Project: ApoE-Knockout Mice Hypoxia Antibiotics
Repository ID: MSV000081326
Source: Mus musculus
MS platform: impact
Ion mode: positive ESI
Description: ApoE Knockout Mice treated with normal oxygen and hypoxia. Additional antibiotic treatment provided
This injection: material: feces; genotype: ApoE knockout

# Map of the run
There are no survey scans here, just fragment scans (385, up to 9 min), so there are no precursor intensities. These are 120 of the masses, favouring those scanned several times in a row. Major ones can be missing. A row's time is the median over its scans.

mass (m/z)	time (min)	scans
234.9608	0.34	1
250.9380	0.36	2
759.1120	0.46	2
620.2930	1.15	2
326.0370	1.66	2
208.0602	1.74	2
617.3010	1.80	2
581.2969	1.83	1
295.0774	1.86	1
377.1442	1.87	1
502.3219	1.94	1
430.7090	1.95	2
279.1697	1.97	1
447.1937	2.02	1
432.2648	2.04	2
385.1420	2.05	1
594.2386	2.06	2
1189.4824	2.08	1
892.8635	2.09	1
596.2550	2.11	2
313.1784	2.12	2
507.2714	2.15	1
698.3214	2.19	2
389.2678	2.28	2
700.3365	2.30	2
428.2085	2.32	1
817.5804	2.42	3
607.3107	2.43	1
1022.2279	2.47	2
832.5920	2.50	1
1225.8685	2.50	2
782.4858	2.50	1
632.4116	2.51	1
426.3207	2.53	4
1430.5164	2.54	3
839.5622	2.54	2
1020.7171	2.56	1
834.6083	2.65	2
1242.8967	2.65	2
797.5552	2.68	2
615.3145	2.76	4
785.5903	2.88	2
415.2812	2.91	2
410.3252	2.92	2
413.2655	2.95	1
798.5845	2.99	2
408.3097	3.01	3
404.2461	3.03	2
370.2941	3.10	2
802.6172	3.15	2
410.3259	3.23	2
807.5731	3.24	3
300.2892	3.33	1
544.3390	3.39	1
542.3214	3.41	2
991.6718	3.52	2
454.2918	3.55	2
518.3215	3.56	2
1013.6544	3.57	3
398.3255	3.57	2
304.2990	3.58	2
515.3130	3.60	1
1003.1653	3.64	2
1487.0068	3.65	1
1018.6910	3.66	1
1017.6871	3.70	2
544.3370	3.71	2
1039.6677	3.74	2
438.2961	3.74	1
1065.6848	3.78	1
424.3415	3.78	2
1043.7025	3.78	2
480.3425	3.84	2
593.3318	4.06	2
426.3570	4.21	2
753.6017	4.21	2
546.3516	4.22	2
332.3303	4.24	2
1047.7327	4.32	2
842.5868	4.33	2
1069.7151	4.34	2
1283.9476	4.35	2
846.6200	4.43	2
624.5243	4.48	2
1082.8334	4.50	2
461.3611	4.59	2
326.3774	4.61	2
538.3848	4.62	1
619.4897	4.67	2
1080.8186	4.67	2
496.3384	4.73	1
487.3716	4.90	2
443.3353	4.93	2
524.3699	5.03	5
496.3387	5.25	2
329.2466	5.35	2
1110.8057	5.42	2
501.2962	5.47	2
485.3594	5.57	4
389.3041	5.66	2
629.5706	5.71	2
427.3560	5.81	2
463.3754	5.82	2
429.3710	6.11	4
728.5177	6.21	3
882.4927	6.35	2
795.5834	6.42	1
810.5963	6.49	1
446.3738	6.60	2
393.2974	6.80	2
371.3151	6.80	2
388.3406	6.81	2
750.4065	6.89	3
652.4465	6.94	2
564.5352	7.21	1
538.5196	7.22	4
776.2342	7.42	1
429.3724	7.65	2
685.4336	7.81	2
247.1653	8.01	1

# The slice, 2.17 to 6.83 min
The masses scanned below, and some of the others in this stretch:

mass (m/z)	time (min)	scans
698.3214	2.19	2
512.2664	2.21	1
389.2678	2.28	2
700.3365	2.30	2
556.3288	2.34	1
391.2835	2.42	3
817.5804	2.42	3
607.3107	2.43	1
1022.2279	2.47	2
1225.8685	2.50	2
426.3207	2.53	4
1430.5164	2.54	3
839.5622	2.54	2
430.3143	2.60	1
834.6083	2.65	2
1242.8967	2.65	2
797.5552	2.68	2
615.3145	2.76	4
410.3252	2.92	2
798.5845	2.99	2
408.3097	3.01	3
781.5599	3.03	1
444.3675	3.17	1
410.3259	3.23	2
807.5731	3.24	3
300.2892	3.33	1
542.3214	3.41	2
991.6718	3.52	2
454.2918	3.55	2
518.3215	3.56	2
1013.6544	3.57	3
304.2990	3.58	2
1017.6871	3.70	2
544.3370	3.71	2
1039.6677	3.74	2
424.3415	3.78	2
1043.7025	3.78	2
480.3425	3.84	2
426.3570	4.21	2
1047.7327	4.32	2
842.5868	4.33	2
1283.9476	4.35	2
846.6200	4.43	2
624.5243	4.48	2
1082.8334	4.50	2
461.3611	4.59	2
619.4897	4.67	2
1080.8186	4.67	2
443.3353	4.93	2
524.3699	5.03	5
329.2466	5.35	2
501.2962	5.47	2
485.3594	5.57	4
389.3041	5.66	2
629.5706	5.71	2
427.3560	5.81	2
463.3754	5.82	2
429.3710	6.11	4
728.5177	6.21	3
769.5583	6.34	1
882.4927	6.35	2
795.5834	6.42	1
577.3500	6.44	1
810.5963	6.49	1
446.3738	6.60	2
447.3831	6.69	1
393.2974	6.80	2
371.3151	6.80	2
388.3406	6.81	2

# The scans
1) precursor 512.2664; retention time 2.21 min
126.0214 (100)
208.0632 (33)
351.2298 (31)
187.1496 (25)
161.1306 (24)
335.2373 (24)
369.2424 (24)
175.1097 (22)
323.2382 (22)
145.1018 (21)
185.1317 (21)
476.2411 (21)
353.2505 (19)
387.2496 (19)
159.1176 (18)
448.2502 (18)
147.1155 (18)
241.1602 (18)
Ion formula C26H42NO7S+; adduct and structure open. (p = 0.98). Likely class: Steroids and steroid derivatives.
Peaks:
126.0214 C2H8NO3S+
147.1155 C11H15+
185.1317 C14H17+
187.1496 C11H23S+
208.0632 C7H14NO4S+
241.1602 C14H25OS+
323.2382 C20H35OS+
335.2373 C21H35OS+
351.2298 C24H31O2+
387.2496 C24H35O4+
448.2502 C25H38NO4S+ loss of CH2O2 + H2O

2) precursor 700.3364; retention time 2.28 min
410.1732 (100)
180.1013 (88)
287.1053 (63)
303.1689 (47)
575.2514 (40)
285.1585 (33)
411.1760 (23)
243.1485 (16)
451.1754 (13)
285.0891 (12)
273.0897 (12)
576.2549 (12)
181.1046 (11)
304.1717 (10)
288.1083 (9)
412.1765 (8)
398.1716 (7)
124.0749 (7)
Ion C35H50N5O8S+, likely [M+H]+ of C35H49N5O8S; structure open. (p = 0.92). Likely class: Tetrapyrroles and derivatives.
Peaks:
124.0749 C7H10NO+
180.1013 C10H14NO2+
243.1485 C15H19N2O+
303.1689 C17H23N2O3+
410.1732 C19H28N3O5S+
575.2514 C28H39N4O7S+
Candidates for C35H49N5O8S [M+H]+, with the chance of each:
CCC1=C(C)C(Cc2[nH]c(Cc3[nH]c(CC4NC(=O)C(C)=C4CC)c(C)c3CCC(=O)O)c(CCC(=O)NCCS(=O)(=O)O)c2C)NC1=O (in silico) (0.06)
CCC1=C(C)C(Cc2[nH]c(Cc3[nH]c(CC4NC(=O)C(C)=C4CC)c(C)c3CCC(=O)NCCS(=O)(=O)O)c(CCC(=O)O)c2C)NC1=O (in silico) (0.05)
none of these (0.89)

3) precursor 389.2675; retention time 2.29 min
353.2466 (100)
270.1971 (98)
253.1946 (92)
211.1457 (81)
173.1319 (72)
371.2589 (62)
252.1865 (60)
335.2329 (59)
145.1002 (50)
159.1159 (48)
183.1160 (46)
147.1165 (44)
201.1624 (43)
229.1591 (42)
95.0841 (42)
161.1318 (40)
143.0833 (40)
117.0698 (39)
Ion formula C24H37O4+; adduct and structure open. (p = 0.99).
Peaks:
95.0841 C7H11+
117.0698 C9H9+
145.1002 C11H13+
147.1165 C11H15+
159.1159 C12H15+
161.1318 C12H17+
173.1319 C13H17+
183.1160 C14H15+
201.1624 C15H21+
252.1865 C19H24+•
253.1946 C19H25+
270.1971 C19H26O+•
353.2466 C24H33O2+ loss of 2 H2O

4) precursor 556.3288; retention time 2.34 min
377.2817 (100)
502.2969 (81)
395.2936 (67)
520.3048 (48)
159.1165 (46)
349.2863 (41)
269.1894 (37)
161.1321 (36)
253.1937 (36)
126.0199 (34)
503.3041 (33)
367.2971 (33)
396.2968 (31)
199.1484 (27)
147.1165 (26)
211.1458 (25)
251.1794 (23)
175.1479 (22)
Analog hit: a known compound | CC(C=CC(=O)NCCS(=O)(=O)O)C1CCC2C3C(O)C(O)C4CC(O)CCC4(C)C3CCC12C | [M+H]+ | delta +42.0470 | +C3H6. Ion C29H50NO7S+, neutral C29H49NO7S. The formula is firmer than the structure.
Peaks:
147.1165 C11H15+
159.1165 C12H15+
161.1321 C12H17+
175.1479 C13H19+
251.1794 C19H23+
253.1937 C19H25+
269.1894 C19H25O+
349.2863 C26H37+
367.2971 C26H39O+
377.2817 C27H37O+
395.2936 C27H39O2+
502.2969 C29H44NO4S+ loss of 3 H2O
520.3048 C29H46NO5S+ loss of 2 H2O

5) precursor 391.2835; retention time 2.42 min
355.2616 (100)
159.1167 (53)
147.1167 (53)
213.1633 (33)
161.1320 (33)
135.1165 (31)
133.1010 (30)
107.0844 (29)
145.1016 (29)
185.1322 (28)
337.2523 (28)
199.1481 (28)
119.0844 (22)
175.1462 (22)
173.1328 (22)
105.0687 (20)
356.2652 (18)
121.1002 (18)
Ion formula C24H39O4+; adduct and structure open. (p = 1.00).
Peaks:
105.0687 C8H9+
107.0844 C8H11+
119.0844 C9H11+
121.1002 C9H13+
133.1010 C10H13+
135.1165 C10H15+
147.1167 C11H15+
159.1167 C12H15+
161.1320 C12H17+
185.1322 C14H17+
199.1481 C15H19+
213.1633 C16H21+
337.2523 C24H33O+ loss of 3 H2O
355.2616 C24H35O2+ loss of 2 H2O

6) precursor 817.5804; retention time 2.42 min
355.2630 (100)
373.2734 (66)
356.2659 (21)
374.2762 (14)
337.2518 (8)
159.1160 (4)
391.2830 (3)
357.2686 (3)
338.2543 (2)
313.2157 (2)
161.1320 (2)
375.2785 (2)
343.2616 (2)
Ion formula C48H81O10+; adduct and structure open. (p = 1.00).
Peaks:
337.2518 C24H33O+
355.2630 C24H35O2+
373.2734 C24H37O3+

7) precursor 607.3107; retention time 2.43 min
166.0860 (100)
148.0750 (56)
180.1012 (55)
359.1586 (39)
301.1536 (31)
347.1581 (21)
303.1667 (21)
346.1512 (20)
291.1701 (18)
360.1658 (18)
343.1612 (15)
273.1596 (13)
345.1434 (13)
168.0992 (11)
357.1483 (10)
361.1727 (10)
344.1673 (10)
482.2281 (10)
Ion C33H43N4O7+, likely [M+H]+ of C33H42N4O7; structure open. (p = 0.91). Likely class: Tetrapyrroles and derivatives.
Peaks:
148.0750 C9H10NO+
166.0860 C9H12NO2+
168.0992 C7H12N4O+•
180.1012 C10H14NO2+
273.1596 C16H21N2O2+
291.1701 C16H23N2O3+
301.1536 C17H21N2O3+
345.1434 C18H21N2O5+
346.1512 C18H22N2O5+•
347.1581 C18H23N2O5+
357.1483 C24H21O3+
359.1586 C19H23N2O5+
360.1658 C19H24N2O5+•
361.1727 C19H25N2O5+

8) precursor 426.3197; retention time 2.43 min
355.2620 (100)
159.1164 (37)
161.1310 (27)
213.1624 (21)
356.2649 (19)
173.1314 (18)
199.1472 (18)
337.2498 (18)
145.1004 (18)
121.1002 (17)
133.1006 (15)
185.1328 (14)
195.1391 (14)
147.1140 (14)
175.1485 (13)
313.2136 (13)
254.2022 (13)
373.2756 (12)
Tentative: cholic acid (C24H40O5, [M+NH4]+), CC(CCC(=O)O)C1CCC2C3C(O)CC4CC(O)CCC4(C)C3CC(O)C12C, or a close isomer.
Peaks:
121.1002 C9H13+
133.1006 C10H13+
145.1004 C11H13+
159.1164 C12H15+
161.1310 C12H17+
173.1314 C13H17+
199.1472 C15H19+
213.1624 C16H21+
337.2498 C24H33O+
355.2620 C24H35O2+

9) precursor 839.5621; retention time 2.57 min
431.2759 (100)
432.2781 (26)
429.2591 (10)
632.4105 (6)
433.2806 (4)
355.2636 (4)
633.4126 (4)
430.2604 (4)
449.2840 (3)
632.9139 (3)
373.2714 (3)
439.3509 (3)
Appears at about the same time as scan 8, and together they fit one molecule, C24H40O5, as [M+NH4]+ there and [2M+Na]+ here. That would make the ion C48H80NaO10+.
Peaks:
429.2591 C24H38NaO5+

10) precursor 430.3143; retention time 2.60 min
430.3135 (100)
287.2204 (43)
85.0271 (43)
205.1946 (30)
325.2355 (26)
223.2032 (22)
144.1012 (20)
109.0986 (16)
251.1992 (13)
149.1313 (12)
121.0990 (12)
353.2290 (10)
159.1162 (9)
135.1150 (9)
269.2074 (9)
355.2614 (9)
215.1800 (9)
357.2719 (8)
Level 3: CAR 16:1;O2 | C23H43NO6 | [M+H]+.
Peaks:
85.0271 C4H5O2+
144.1012 C7H14NO2+
149.1313 C11H17+
159.1162 C12H15+
205.1946 C15H25+
251.1992 C16H27O2+
287.2204 C16H31O4+
325.2355 C19H33O4+
353.2290 C20H33O5+
430.3135 C23H44NO6+ precursor

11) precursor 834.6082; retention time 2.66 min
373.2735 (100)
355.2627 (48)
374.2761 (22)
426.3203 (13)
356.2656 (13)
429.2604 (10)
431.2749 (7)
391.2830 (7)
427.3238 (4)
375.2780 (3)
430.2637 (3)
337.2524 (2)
Ion formula C48H84NO10+; adduct and structure open. (p = 0.97).
Peaks:
355.2627 C24H35O2+
373.2735 C24H37O3+
391.2830 C24H39O4+
426.3203 C24H44NO5+
429.2604 C26H37O5+
431.2749 C26H39O5+

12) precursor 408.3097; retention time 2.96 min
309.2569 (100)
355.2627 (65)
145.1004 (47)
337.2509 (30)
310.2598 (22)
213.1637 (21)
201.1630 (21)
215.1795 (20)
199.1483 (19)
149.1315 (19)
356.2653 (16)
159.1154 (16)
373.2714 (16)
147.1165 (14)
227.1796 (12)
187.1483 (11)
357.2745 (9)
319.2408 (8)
Formula C24H38O4, ion [M+NH4]+. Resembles 12-Ketolithocholic acid (CC(CCC(=O)O)C1CCC2C3CCC4CC(O)CCC4(C)C3CC(=O)C12C) but not peak for peak; possibly an isomer.
Peaks:
145.1004 C11H13+
147.1165 C11H15+
149.1315 C11H17+
159.1154 C12H15+
201.1630 C15H21+
213.1637 C16H21+
215.1795 C16H23+
309.2569 C23H33+
337.2509 C24H33O+
355.2627 C24H35O2+ loss of 2 H2O + NH3
373.2714 C24H37O3+ loss of H2O + NH3

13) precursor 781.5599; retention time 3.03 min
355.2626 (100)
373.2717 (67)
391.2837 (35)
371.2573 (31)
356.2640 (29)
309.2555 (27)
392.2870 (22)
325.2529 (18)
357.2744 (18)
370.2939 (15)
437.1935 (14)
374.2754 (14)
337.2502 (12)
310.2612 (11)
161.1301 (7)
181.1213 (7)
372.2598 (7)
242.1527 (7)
Appears at about the same time as scan 12, and together they fit one molecule, C24H38O4, as [M+NH4]+ there and [2M+H]+ here. So this ion is probably C48H77O8+.
Peaks:
181.1213 C11H17O2+
309.2555 C23H33+
337.2502 C24H33O+
355.2626 C24H35O2+
371.2573 C24H35O3+
373.2717 C24H37O3+
391.2837 C24H39O4+

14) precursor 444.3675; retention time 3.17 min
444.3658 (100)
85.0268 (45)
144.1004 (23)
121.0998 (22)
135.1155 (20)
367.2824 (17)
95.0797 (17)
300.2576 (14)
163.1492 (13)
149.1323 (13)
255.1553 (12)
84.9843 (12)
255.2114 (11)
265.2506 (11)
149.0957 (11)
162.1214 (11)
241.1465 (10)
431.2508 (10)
[M+H]+ of CAR 18:0;O, C25H49NO5 (rule-based lipid annotation). The places of the oxygens and of any double bond are not determined.
Peaks:
121.0998 C9H13+
135.1155 C10H15+
144.1004 C7H14NO2+
149.0957 C10H13O+
149.1323 C11H17+
265.2506 C18H33O+
367.2824 C22H39O4+
444.3658 C25H50NO5+ precursor

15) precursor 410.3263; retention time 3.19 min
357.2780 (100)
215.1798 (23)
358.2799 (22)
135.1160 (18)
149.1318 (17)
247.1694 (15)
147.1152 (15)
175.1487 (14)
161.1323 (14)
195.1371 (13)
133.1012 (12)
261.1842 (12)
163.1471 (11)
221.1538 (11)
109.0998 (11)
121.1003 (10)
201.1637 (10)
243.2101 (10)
[M+NH4]+ of C24H40O4. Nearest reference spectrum Deoxycholic acid, CC(CCC(=O)O)C1CCC2C3CCC4CC(O)CCC4(C)C3CC(O)C12C; the fit is partial, so an isomer is as likely. Ambiguous: ChenoDeoxyCholic acid (CC(CCC(=O)O)C1CCC2C3C(O)CC4CC(O)CCC4(C)C3CCC12C) fits too.
Peaks:
109.0998 C8H13+
121.1003 C9H13+
133.1012 C10H13+
135.1160 C10H15+
147.1152 C11H15+
149.1318 C11H17+
161.1323 C12H17+
163.1471 C12H19+
195.1371 C12H19O2+
201.1637 C15H21+
357.2780 C24H37O2+ loss of 2 H2O + NH3

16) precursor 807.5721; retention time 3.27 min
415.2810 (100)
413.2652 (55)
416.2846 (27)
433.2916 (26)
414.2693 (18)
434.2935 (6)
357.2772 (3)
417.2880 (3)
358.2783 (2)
Comes out with scan 15, and together they fit one molecule, C24H40O4, as [M+NH4]+ there and [2M+Na]+ here. That would make the ion C48H80NaO8+.

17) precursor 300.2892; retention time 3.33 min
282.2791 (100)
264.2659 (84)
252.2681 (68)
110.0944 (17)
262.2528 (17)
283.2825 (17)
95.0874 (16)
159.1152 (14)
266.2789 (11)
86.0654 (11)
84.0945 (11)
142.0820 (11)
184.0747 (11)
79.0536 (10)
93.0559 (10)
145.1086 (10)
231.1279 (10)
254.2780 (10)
Ion formula C18H38NO2+; adduct and structure open. (p = 1.00).
Peaks:
79.0536 C6H7+
252.2681 C17H34N+ loss of CH4O2
264.2659 C18H34N+ loss of 2 H2O
282.2791 C18H36NO+ loss of H2O

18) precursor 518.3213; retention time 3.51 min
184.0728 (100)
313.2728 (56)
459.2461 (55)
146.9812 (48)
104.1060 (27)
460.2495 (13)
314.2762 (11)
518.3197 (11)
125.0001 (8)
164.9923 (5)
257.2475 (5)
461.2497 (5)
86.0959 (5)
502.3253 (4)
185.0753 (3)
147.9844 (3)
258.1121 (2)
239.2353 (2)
Ion formula C24H50NNaO7P+; adduct and structure open. (p = 1.00).
Peaks:
86.0959 C5H12N+
104.1060 C5H14NO+
146.9812 C2H5NaO4P+
164.9923 C2H7NaO5P+
257.2475 C16H33O2+
313.2728 C19H37O3+
459.2461 C21H41NaO7P+ loss of C3H9N
518.3197 C24H50NNaO7P+ precursor

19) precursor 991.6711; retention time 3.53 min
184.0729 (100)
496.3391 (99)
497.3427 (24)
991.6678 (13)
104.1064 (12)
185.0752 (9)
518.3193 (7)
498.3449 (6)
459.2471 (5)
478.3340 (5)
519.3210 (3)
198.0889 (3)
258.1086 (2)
Ion formula C48H101N2O14P2+; adduct and structure open. (p = 0.98).
Peaks:
104.1064 C5H14NO+
184.0729 C5H15NO4P+
991.6678 C48H101N2O14P2+ precursor

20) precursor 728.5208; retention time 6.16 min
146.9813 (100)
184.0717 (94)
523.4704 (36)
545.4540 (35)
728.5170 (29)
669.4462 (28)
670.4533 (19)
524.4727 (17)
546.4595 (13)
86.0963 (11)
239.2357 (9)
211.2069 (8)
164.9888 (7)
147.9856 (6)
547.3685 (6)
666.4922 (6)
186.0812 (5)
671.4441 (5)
Best ion formula, uncertain: C38H76NNaO8P+. (p = 0.75).
Peaks:
86.0963 C5H12N+
146.9813 C2H5NaO4P+
239.2357 C16H31O+
523.4704 C33H63O4+
547.3685 C27H57NaO7P+
669.4462 C35H67NaO8P+ loss of C3H9N
728.5170 C38H76NNaO8P+ precursor

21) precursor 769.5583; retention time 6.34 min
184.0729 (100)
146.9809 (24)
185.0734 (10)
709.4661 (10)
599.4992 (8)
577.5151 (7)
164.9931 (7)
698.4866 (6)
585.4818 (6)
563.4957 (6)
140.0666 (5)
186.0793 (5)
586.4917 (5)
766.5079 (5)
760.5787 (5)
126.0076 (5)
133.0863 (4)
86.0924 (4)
Best ion formula, uncertain: C43H79NO8P+.

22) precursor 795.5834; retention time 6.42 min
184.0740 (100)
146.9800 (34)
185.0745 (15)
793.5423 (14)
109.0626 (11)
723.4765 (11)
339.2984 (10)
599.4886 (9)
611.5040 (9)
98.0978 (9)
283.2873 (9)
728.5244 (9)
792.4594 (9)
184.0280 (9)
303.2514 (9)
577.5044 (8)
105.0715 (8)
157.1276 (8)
Likely the lipid PS 35:0 (C41H80NO10P, [M+NH4]+). (p = 0.76).
Peaks:
146.9800 C3HNO6+•
303.2514 C17H35O4+
339.2984 C20H39N2O2+
577.5044 C32H70N2O4P+
599.4886 C34H68N2O4P+

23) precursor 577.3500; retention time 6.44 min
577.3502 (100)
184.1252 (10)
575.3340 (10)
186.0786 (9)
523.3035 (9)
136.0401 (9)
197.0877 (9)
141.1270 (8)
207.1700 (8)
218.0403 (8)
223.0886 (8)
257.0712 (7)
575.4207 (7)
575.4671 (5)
Best ion formula, uncertain: C34H50NaO6+. This ion alone may not settle the call.

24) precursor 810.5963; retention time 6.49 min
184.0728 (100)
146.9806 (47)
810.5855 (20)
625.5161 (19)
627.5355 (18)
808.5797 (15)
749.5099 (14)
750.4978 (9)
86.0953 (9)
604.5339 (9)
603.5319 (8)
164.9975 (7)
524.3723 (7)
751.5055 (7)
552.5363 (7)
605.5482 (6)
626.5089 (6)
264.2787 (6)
Likely the lipid PC 38:4 (C46H84NO8P, [M+H]+). (p = 0.73).
Peaks:
86.0953 C5H12N+
184.0728 C5H15NO4P+
603.5319 C39H71O4+
605.5482 C39H73O4+
627.5355 C44H69NO+•

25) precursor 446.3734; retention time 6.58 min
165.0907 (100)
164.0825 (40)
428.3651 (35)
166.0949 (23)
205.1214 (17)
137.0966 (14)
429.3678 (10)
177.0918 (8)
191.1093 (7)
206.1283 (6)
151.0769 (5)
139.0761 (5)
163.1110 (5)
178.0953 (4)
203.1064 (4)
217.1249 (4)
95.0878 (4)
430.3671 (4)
Low-mass fragments fit 165.0907 C10H13O2+. Candidate ion formulas, none certain: C25H53NO3P+ 0.10.

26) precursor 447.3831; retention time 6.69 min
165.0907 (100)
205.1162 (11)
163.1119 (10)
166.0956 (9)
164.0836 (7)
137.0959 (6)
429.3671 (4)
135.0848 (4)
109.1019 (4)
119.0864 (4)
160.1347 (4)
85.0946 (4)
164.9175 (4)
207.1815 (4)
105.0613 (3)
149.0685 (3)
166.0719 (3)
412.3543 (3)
Ion C29H51O3+, likely [M+H]+ of C29H50O3; structure open. (p = 0.80). Likely class: Prenol lipids. This scan alone may not settle the call.
Peaks:
137.0959 C9H13O+
163.1119 C11H15O+
165.0907 C10H13O2+
Candidates for C29H50O3 [M+H]+, with the chance of each:
13-hydroxy-alpha-tocopherol, Cc1c(C)c2c(c(C)c1O)CCC(C)(CCCC(C)CCCC(C)CCCC(C)CO)O2 (0.20)
Cc1c(C)c2c(c(C)c1O)CCC(C)(CCCC(C)CC(O)CC(C)CCCC(C)C)O2 (0.12)
Cc1c(C)c2c(c(C)c1O)CCC(C)(CCCCCCCCCCCCCCCCO)O2 (0.06)
Cc1c(C)c2c(c(C)c1O)CCC(C)(CCCC(C)CCCC(C)CCC(O)C(C)C)O2 (0.04)
Cc1c(C)c2c(c(C)c1O)CCC(C)(CCCC(C)CCCC(C)CCCC(C)(C)O)O2 (0.04)
none of these (0.54)

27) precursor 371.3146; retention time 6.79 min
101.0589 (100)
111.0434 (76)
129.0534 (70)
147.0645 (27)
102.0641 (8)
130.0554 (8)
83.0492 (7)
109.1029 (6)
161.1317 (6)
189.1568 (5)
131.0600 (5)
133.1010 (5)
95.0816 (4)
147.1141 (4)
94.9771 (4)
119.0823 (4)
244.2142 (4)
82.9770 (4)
[M+H]+ of C22H42O4; best candidate, uncertain: Di(2-ethylhexyl) adipate, CCCCC(CC)COC(=O)CCCCC(=O)OCC(CC)CCCC. (p = 0.53). Likely class: Fatty Acyls.
Peaks:
83.0492 C5H7O+
101.0589 C5H9O2+
111.0434 C6H7O2+
129.0534 C6H9O3+
133.1010 C10H13+
147.0645 C6H11O4+
161.1317 C12H17+
Candidates for C22H42O4 [M+H]+, with the chance of each:
Di(2-ethylhexyl) adipate, CCCCC(CC)COC(=O)CCCCC(=O)OCC(CC)CCCC (0.53)
Dioctyl adipate, CCCCCCCCOC(=O)CCCCC(=O)OCCCCCCCC (0.10)
none of these (0.37)

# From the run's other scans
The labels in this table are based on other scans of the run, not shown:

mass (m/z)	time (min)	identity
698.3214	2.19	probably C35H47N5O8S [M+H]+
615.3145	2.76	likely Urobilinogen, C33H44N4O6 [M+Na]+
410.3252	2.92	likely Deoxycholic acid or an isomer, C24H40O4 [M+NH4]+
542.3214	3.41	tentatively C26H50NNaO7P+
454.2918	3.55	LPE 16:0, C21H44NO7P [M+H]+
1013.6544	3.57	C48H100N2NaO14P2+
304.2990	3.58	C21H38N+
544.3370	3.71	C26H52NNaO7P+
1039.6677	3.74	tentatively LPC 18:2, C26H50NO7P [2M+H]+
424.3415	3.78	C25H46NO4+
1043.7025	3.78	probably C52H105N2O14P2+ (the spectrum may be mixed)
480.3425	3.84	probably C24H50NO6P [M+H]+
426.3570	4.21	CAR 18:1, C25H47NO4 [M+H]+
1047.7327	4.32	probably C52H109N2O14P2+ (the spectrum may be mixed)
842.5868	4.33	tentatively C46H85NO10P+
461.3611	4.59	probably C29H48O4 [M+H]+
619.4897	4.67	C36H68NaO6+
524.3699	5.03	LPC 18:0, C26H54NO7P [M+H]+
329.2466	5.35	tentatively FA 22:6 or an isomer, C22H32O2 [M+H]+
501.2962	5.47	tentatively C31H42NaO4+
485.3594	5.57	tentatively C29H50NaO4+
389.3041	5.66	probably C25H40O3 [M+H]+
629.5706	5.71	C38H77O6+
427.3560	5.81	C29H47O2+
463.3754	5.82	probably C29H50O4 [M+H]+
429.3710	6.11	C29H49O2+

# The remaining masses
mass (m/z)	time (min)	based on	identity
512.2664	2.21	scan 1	C26H42NO7S+
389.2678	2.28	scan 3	C24H37O4+
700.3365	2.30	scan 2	probably C35H49N5O8S [M+H]+
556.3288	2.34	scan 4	probably C29H49NO7S [M+H]+
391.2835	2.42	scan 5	C24H39O4+
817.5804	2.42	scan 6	C48H81O10+
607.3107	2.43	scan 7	probably C33H42N4O7 [M+H]+
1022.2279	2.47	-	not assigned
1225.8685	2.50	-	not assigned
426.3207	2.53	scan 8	tentatively cholic acid or an isomer, C24H40O5 [M+NH4]+
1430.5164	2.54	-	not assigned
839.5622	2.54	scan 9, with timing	probably [2M+Na]+ of the molecule that gives 426.3207 (tentatively cholic acid or an isomer)
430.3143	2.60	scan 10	CAR 16:1;O2, C23H43NO6 [M+H]+
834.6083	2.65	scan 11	C48H84NO10+
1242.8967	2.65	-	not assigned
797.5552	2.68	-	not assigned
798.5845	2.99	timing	probably [2M+NH4]+ of the molecule that gives 408.3097 (tentatively 12-Ketolithocholic acid or an isomer)
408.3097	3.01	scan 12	tentatively 12-Ketolithocholic acid or an isomer, C24H38O4 [M+NH4]+
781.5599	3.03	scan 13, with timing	probably [2M+H]+ of the molecule that gives 408.3097 (tentatively 12-Ketolithocholic acid or an isomer)
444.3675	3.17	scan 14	CAR 18:0;O, C25H49NO5 [M+H]+
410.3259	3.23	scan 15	tentatively Deoxycholic acid or an isomer, C24H40O4 [M+NH4]+
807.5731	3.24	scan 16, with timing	probably [2M+Na]+ of the molecule that gives 410.3259 (tentatively Deoxycholic acid or an isomer)
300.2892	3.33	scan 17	C18H38NO2+
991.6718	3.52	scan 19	C48H101N2O14P2+
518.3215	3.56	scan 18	C24H50NNaO7P+
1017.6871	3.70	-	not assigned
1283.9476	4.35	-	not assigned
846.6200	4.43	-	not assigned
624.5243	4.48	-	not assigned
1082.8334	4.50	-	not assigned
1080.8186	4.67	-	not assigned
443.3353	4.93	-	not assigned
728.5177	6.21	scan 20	tentatively C38H76NNaO8P+
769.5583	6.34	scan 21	perhaps an isotope peak of C43H79NO8P+
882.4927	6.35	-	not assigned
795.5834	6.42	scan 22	likely PS 35:0, C41H80NO10P [M+NH4]+
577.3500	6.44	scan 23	tentatively C34H50NaO6+
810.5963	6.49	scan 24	likely PC 38:4, C46H84NO8P [M+H]+
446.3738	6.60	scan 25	not assigned
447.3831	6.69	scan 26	probably C29H50O3 [M+H]+
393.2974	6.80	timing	probably [M+Na]+ of the molecule that gives 371.3151 (tentatively Di(2-ethylhexyl) adipate), usually a lab contaminant
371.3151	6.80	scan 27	tentatively Di(2-ethylhexyl) adipate, C22H42O4 [M+H]+, usually a lab contaminant
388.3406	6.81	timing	probably [M+NH4]+ of the molecule that gives 371.3151 (tentatively Di(2-ethylhexyl) adipate), usually a lab contaminant

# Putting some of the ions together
- At 2.53 min, 2 masses probably come from one molecule, tentatively cholic acid or an isomer (C24H40O5): 426.3207 [M+NH4]+ and 839.5622 [2M+Na]+.
- At 3.01 min, 3 masses probably come from one molecule, tentatively 12-Ketolithocholic acid or an isomer (C24H38O4): 408.3097 [M+NH4]+, 781.5599 [2M+H]+ and 798.5845 [2M+NH4]+.
- At 3.23 min, 2 masses probably come from one molecule, tentatively Deoxycholic acid or an isomer (C24H40O4): 410.3259 [M+NH4]+ and 807.5731 [2M+Na]+.
- At 6.80 min, 3 masses probably come from one molecule, tentatively Di(2-ethylhexyl) adipate (C22H42O4), usually a lab contaminant: 371.3151 [M+H]+, 393.2974 [M+Na]+ and 388.3406 [M+NH4]+.